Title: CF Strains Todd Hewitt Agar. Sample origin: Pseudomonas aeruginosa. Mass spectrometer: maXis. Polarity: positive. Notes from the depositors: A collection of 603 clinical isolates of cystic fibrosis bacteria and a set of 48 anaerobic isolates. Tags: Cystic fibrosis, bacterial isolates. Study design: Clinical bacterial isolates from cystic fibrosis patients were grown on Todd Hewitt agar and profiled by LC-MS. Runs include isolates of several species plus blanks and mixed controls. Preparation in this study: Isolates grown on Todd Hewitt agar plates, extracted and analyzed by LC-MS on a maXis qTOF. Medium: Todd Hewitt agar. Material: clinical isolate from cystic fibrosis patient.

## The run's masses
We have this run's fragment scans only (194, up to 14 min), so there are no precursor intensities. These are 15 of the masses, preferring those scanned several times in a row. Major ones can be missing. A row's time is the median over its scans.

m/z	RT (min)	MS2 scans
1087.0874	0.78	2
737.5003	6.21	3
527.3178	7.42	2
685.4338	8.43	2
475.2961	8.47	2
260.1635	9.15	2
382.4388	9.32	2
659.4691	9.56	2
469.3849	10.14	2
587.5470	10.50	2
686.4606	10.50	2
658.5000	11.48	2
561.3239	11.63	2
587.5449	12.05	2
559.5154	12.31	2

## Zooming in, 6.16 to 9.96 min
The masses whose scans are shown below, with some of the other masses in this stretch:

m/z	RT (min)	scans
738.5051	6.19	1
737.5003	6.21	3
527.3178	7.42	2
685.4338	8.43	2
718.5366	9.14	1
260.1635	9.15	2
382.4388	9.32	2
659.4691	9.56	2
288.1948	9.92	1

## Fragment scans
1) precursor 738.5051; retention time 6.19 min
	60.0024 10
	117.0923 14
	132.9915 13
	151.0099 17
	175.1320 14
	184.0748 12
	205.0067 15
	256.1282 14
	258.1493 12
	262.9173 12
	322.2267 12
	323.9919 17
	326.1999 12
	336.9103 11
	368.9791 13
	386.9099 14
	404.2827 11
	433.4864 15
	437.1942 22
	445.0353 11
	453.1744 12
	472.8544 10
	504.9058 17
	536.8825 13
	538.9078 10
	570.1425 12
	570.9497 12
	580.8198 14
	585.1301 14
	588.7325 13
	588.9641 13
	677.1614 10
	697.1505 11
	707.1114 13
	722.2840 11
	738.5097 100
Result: Formula only (level 4): ion C41H73NO8P+; adduct uncertain.
Peaks:
  738.5097 = C41H73NO8P+ precursor
  258.1493 = C16H20NO2+
  256.1282 = C9H23NO5P+
  184.0748 = C12H10NO+
  175.1320 = C9H19O3+

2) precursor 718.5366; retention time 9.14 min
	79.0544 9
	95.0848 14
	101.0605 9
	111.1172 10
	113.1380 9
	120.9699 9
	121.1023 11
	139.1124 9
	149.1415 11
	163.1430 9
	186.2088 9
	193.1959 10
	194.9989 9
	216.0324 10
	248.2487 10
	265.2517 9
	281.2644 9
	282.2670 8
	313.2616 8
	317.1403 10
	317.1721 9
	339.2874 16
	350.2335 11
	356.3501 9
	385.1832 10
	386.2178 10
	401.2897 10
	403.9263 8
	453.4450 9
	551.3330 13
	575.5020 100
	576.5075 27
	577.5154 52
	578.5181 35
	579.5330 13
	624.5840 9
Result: Lipid: PE 34:1 (C39H76NO8P, [M+H]+).
Peaks:
  579.5330 = C37H71O4+
  577.5154 = C37H69O4+
  575.5020 = C37H67O4+
  356.3501 = C22H46NO2+
  350.2335 = C20H32NO4+
  339.2874 = C21H39O3+
  265.2517 = C18H33O+
  193.1959 = C14H25+
  139.1124 = C9H15O+
  111.1172 = C8H15+
  101.0605 = C5H9O2+
  95.0848 = C7H11+
  79.0544 = C6H7+

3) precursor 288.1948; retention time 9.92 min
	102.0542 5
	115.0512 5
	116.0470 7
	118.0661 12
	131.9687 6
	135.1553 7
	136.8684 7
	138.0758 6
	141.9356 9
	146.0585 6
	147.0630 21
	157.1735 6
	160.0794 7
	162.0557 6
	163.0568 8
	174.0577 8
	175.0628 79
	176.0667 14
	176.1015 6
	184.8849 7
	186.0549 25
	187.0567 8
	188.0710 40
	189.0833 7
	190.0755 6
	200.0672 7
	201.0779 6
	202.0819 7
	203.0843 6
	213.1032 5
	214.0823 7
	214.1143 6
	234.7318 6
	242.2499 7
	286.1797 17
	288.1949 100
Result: The ion is C18H26NO2+. (p = 0.95). Likely class: Quinolines and derivatives.
Peaks:
  288.1949 = C18H26NO2+ precursor
  188.0710 = C11H10NO2+
  162.0557 = C9H8NO2+
  146.0585 = C9H8NO+
  102.0542 = C4H8NO2+

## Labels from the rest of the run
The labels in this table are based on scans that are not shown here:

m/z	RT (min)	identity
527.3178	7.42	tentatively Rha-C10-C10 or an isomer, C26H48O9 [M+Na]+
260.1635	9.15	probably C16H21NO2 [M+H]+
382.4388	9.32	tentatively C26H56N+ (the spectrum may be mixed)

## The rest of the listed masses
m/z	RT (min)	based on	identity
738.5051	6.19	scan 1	C41H73NO8P+
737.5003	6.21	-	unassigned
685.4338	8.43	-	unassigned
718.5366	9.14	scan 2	PE 34:1, C39H76NO8P [M+H]+
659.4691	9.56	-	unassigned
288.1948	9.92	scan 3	C18H26NO2+